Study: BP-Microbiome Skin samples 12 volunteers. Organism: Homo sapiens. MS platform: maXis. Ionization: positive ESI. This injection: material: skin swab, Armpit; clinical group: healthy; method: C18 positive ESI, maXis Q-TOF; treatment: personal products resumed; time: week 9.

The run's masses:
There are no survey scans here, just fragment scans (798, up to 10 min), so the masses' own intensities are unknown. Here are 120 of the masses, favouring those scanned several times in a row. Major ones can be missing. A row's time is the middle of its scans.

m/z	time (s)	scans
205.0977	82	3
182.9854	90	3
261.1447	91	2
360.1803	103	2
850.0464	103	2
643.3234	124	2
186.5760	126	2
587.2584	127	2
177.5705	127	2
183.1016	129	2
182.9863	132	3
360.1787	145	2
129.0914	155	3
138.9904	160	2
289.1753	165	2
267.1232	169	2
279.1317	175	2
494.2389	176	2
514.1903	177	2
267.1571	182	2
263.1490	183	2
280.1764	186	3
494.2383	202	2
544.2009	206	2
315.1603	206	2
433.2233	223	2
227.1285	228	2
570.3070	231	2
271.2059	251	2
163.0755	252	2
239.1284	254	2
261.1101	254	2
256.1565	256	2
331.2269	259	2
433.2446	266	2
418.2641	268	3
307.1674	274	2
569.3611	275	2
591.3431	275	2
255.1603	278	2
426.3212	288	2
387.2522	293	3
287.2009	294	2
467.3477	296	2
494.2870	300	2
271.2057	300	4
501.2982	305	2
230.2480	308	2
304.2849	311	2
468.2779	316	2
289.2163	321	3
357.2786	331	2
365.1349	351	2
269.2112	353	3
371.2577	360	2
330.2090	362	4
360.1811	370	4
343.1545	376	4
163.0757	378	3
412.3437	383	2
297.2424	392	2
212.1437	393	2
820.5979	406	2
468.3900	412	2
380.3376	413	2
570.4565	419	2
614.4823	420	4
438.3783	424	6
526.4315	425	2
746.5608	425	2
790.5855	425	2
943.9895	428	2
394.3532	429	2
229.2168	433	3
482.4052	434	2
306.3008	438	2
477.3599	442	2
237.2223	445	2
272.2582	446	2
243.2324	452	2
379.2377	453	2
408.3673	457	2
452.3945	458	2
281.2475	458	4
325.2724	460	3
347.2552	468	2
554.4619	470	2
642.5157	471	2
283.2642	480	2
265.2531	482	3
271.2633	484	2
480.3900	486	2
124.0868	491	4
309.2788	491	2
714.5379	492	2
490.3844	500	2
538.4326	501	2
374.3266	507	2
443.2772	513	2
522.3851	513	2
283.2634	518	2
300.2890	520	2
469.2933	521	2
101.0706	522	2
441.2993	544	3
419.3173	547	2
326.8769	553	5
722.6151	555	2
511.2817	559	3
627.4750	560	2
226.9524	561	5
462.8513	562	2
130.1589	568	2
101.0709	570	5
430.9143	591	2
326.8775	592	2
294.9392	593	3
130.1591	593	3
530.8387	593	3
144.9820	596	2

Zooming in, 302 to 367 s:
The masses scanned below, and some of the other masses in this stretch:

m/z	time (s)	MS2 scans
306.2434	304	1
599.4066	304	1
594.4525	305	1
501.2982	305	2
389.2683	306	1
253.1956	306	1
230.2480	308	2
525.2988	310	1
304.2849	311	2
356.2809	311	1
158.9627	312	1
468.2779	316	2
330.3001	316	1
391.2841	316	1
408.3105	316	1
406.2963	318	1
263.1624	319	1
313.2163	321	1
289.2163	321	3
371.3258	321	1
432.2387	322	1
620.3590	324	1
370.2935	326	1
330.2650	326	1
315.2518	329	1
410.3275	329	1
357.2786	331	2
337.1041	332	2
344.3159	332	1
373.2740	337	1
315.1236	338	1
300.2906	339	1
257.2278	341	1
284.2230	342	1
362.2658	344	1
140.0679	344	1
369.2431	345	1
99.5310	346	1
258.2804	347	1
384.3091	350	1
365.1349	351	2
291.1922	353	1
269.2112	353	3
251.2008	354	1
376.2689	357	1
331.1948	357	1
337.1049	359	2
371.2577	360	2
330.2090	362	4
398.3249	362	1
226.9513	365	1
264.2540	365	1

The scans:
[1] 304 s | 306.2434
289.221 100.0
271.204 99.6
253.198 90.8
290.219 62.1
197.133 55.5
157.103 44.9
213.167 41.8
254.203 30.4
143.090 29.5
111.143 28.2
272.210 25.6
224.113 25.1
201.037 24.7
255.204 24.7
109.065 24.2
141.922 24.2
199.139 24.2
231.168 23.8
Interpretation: Composition C19H32NO2+; not identified further. Much of the strong signal is not assigned to this ion.

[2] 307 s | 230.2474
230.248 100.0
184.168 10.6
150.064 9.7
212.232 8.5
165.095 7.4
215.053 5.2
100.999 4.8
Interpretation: Composition C14H32NO+; not identified further. A better scan would help confirm this.

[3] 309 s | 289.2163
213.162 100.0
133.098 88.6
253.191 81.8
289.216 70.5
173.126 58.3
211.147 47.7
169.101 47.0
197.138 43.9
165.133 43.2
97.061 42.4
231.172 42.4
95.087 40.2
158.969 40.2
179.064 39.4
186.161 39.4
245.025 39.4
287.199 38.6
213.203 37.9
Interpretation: Composition C19H29O2+; not identified further. Much of the strong signal is not assigned to this ion.

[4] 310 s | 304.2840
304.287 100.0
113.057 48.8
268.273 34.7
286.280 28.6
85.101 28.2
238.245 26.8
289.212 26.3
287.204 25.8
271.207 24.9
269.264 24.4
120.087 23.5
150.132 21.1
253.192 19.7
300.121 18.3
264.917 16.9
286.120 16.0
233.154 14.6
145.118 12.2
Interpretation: Best ion formula, uncertain: C17H38NO3+. A better scan would help confirm this. Much of the strong signal is not assigned to this ion.

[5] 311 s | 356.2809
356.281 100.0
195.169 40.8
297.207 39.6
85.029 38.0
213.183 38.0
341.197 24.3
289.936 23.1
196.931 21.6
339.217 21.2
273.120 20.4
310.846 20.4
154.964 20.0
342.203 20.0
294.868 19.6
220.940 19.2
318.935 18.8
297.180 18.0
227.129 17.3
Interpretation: Composition C20H38NO4+; not identified further. A better scan would help confirm this. Much of the strong signal is not assigned to this ion.

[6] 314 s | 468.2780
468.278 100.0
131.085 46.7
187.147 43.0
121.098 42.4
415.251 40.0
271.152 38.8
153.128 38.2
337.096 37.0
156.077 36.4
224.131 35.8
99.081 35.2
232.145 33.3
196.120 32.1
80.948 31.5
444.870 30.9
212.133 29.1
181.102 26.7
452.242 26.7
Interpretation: Low-mass fragments fit 153.128 C10H17O+, 99.081 C6H11O+.

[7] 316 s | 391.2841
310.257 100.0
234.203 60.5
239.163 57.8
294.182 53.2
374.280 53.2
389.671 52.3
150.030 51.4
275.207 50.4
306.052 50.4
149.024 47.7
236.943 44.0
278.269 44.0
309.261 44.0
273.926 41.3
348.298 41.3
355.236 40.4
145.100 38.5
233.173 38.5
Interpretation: Best ion formula, uncertain: C24H39O4+. Much of the strong signal is not assigned to this ion.

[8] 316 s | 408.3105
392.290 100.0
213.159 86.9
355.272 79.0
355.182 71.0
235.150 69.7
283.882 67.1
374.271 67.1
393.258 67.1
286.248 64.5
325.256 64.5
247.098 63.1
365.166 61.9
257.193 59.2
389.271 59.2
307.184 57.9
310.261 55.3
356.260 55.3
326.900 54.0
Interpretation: Best ion formula, uncertain: C24H42NO4+. Much of the strong signal is not assigned to this ion.

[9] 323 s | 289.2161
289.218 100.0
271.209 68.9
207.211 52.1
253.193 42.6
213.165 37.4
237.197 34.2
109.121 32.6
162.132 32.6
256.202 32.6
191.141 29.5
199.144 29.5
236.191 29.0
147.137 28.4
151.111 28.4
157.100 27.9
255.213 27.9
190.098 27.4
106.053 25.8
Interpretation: Best ion formula, uncertain: C19H29O2+.

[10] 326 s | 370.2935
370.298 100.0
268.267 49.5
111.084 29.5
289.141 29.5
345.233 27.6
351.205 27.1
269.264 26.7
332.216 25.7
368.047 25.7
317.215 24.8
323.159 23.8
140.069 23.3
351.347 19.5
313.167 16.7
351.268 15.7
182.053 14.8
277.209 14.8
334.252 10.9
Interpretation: Best ion formula, uncertain: C21H40NO4+. A better scan would help confirm this. Much of the strong signal is not assigned to this ion.

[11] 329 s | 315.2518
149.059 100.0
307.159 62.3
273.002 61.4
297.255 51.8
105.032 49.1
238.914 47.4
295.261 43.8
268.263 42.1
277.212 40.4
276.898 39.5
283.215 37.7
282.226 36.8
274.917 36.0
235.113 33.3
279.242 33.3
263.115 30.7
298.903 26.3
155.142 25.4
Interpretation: Best ion formula, uncertain: C18H35O4+. A better scan would help confirm this. Much of the strong signal is not assigned to this ion.

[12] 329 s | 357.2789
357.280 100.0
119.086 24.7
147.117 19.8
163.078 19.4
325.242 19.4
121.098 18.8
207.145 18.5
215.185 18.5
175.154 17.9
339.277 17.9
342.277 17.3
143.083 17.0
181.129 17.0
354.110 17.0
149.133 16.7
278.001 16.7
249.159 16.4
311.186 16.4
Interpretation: Best ion formula, uncertain: C24H37O2+. Much of the strong signal is not assigned to this ion.

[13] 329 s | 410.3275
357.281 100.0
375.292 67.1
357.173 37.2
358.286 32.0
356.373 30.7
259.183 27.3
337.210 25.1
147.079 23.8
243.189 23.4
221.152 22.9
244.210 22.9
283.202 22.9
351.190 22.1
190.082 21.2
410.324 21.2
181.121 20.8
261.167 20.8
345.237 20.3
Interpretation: Best ion formula, uncertain: C24H44NO4+. Much of the strong signal is not assigned to this ion.

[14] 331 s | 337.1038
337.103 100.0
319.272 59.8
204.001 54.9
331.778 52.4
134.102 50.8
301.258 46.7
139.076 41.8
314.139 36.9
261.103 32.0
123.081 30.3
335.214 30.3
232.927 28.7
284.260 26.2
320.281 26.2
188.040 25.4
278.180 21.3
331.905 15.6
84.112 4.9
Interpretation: Composition C18H18NaO5+; not identified further. Another ion of the same compound would help confirm this. Much of the strong signal is not assigned to this ion.

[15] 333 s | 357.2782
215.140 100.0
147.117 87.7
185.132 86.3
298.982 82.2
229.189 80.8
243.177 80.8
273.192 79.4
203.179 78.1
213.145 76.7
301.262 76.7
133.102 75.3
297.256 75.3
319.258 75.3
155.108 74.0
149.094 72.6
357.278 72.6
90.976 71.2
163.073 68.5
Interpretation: Best ion formula, uncertain: C24H37O2+. A better scan would help confirm this. Much of the strong signal is not assigned to this ion.

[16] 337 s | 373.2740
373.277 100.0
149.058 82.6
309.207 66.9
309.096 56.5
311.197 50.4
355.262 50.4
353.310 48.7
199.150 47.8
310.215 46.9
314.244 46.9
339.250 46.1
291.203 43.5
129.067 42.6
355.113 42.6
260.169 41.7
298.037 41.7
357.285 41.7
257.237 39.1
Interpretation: Losses from the precursor: H2O to 355.262.

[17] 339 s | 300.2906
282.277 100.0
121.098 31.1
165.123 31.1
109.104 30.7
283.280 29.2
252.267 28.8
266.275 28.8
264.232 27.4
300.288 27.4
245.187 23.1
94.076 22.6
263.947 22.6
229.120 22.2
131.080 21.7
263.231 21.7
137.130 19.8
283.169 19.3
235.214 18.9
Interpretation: Composition C18H38NO2+; not identified further. Much of the strong signal is not assigned to this ion.

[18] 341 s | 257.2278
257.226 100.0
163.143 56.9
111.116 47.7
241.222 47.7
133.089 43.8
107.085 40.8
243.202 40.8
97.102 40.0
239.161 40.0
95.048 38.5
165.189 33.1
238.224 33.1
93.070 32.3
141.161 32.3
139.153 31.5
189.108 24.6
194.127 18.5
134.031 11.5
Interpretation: Low-mass fragments fit 111.116 C8H15+, 97.102 C7H13+, 93.070 C7H9+.

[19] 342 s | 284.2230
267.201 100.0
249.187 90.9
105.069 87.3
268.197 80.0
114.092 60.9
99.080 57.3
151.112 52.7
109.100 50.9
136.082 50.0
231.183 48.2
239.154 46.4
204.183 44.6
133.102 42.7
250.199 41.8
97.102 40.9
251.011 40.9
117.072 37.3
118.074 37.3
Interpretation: Best ion formula, uncertain: C16H30NO3+. Much of the strong signal is not assigned to this ion.

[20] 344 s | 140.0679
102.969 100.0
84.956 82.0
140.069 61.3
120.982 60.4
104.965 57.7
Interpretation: Best ion formula, uncertain: C5H11NNaO2+. Another ion of the same compound would help confirm this. Much of the strong signal is not assigned to this ion.

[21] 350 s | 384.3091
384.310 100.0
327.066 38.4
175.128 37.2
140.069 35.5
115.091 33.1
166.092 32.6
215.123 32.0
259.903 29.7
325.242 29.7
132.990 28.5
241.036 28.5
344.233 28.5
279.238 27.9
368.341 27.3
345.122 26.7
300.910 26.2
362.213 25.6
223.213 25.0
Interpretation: Best ion formula, uncertain: C22H42NO4+. A better scan would help confirm this. Much of the strong signal is not assigned to this ion.

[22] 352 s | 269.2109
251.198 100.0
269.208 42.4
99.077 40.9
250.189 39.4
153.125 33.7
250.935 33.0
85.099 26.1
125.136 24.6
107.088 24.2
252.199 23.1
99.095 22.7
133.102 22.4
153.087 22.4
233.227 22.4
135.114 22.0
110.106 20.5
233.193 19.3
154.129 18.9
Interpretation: Best ion formula, uncertain: C16H29O3+. Much of the strong signal is not assigned to this ion.

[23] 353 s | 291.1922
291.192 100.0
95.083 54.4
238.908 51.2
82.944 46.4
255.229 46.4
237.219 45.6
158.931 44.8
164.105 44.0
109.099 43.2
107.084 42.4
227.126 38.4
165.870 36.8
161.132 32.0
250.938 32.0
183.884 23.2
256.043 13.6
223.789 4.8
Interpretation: Composition C16H28NaO3+; not identified further. Another ion of the same compound would help confirm this. Much of the strong signal is not assigned to this ion.

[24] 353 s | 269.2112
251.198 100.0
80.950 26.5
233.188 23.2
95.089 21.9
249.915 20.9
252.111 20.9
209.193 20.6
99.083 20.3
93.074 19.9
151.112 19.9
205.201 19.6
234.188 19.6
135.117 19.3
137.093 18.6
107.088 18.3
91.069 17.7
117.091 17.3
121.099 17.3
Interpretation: Composition C16H29O3+; not identified further. Much of the strong signal is not assigned to this ion.

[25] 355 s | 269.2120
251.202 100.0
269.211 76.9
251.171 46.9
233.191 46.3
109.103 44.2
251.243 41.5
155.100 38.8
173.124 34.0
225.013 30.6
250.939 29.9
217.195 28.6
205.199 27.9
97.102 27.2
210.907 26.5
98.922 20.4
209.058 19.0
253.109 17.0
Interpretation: Composition C16H29O3+; not identified further. A better scan would help confirm this. Much of the strong signal is not assigned to this ion.

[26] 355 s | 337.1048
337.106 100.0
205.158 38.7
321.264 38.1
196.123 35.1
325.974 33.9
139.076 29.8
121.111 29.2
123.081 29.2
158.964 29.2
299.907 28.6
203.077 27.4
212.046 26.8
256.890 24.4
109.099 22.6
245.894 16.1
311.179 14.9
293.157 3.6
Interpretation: Best ion formula, uncertain: C18H18NaO5+. Another ion of the same compound would help confirm this.

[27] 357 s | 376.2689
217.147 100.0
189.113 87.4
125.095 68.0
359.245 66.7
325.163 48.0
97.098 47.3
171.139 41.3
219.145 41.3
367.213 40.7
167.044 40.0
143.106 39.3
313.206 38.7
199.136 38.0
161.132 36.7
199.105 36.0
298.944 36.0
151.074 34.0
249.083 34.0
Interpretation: Ranked ion formulas (unconfirmed): C19H38NO6+, score 0.58. The first would be C19H34O6 as [M+NH4]+. If C19H38NO6+: fragment formulas: 359.245 C19H35O6+, 189.113 C9H17O4+, 171.139 C10H19O2+, 161.132 C12H17+, 151.074 C9H11O2+, 143.106 C8H15O2+, 125.095 C8H13O+.

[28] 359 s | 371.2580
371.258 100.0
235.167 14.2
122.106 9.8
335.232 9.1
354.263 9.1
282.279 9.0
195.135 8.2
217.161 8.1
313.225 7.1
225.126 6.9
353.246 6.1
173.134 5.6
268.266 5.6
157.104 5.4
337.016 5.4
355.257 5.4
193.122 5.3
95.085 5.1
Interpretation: Best ion formula, uncertain: C24H35O3+.

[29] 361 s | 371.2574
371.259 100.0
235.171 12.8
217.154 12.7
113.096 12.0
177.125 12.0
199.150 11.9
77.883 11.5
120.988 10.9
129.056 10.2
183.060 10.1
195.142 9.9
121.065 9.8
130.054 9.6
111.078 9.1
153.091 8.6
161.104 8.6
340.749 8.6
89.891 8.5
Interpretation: Best ion formula, uncertain: C24H35O3+. A better scan would help confirm this.

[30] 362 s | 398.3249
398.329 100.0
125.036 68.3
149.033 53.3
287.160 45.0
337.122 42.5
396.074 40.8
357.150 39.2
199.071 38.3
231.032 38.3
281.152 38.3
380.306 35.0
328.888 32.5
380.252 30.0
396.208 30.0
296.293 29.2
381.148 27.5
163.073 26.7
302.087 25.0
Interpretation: Best ion formula, uncertain: C23H44NO4+. A better scan would help confirm this. Much of the strong signal is not assigned to this ion.

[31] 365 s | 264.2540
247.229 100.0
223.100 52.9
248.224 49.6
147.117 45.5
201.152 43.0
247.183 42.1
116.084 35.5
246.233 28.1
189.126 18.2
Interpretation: Losses from the precursor: NH3 to 247.229.

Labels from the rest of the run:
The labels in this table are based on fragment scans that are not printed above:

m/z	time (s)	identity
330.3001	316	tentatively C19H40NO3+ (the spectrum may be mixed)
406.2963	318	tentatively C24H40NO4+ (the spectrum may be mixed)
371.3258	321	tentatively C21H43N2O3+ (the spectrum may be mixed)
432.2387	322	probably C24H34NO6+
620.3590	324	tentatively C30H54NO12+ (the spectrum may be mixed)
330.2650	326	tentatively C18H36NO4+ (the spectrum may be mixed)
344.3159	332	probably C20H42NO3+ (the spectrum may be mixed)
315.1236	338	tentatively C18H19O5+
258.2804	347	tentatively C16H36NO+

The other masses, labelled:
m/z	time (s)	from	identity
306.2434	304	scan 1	probably C19H32NO2+ (the spectrum may be mixed)
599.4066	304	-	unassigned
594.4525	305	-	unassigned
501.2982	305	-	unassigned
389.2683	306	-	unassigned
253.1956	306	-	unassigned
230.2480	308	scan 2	probably C14H32NO+
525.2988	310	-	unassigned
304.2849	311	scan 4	tentatively C17H38NO3+ (the spectrum may be mixed)
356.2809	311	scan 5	probably C20H38NO4+ (the spectrum may be mixed)
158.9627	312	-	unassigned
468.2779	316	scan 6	unassigned
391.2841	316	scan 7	tentatively C24H39O4+ (the spectrum may be mixed)
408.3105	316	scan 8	tentatively C24H42NO4+ (the spectrum may be mixed)
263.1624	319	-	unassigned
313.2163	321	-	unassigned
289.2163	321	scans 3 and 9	probably C19H29O2+ (the spectrum may be mixed)
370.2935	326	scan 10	tentatively C21H40NO4+ (the spectrum may be mixed)
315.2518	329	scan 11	tentatively C18H35O4+ (the spectrum may be mixed)
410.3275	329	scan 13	tentatively C24H44NO4+ (the spectrum may be mixed)
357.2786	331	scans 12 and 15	tentatively C24H37O2+ (the spectrum may be mixed)
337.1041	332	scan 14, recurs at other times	probably C18H18NaO5+ (the spectrum may be mixed) (perhaps background, or a peak's tail)
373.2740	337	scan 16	unassigned
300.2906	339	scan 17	probably C18H38NO2+ (the spectrum may be mixed)
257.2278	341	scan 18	unassigned
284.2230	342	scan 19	tentatively C16H30NO3+ (the spectrum may be mixed)
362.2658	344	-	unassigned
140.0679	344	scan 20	tentatively C5H11NNaO2+ (the spectrum may be mixed)
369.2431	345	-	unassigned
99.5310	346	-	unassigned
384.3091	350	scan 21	tentatively C22H42NO4+ (the spectrum may be mixed)
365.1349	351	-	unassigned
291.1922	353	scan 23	probably C16H28NaO3+ (the spectrum may be mixed)
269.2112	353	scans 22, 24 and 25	tentatively C16H29O3+ (the spectrum may be mixed)
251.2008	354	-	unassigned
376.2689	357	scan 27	unassigned
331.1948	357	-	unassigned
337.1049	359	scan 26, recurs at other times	tentatively C18H18NaO5+ (perhaps background, or a peak's tail)
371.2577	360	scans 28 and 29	tentatively C24H35O3+
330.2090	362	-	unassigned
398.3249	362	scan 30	tentatively C23H44NO4+ (the spectrum may be mixed)
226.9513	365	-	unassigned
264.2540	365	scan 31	unassigned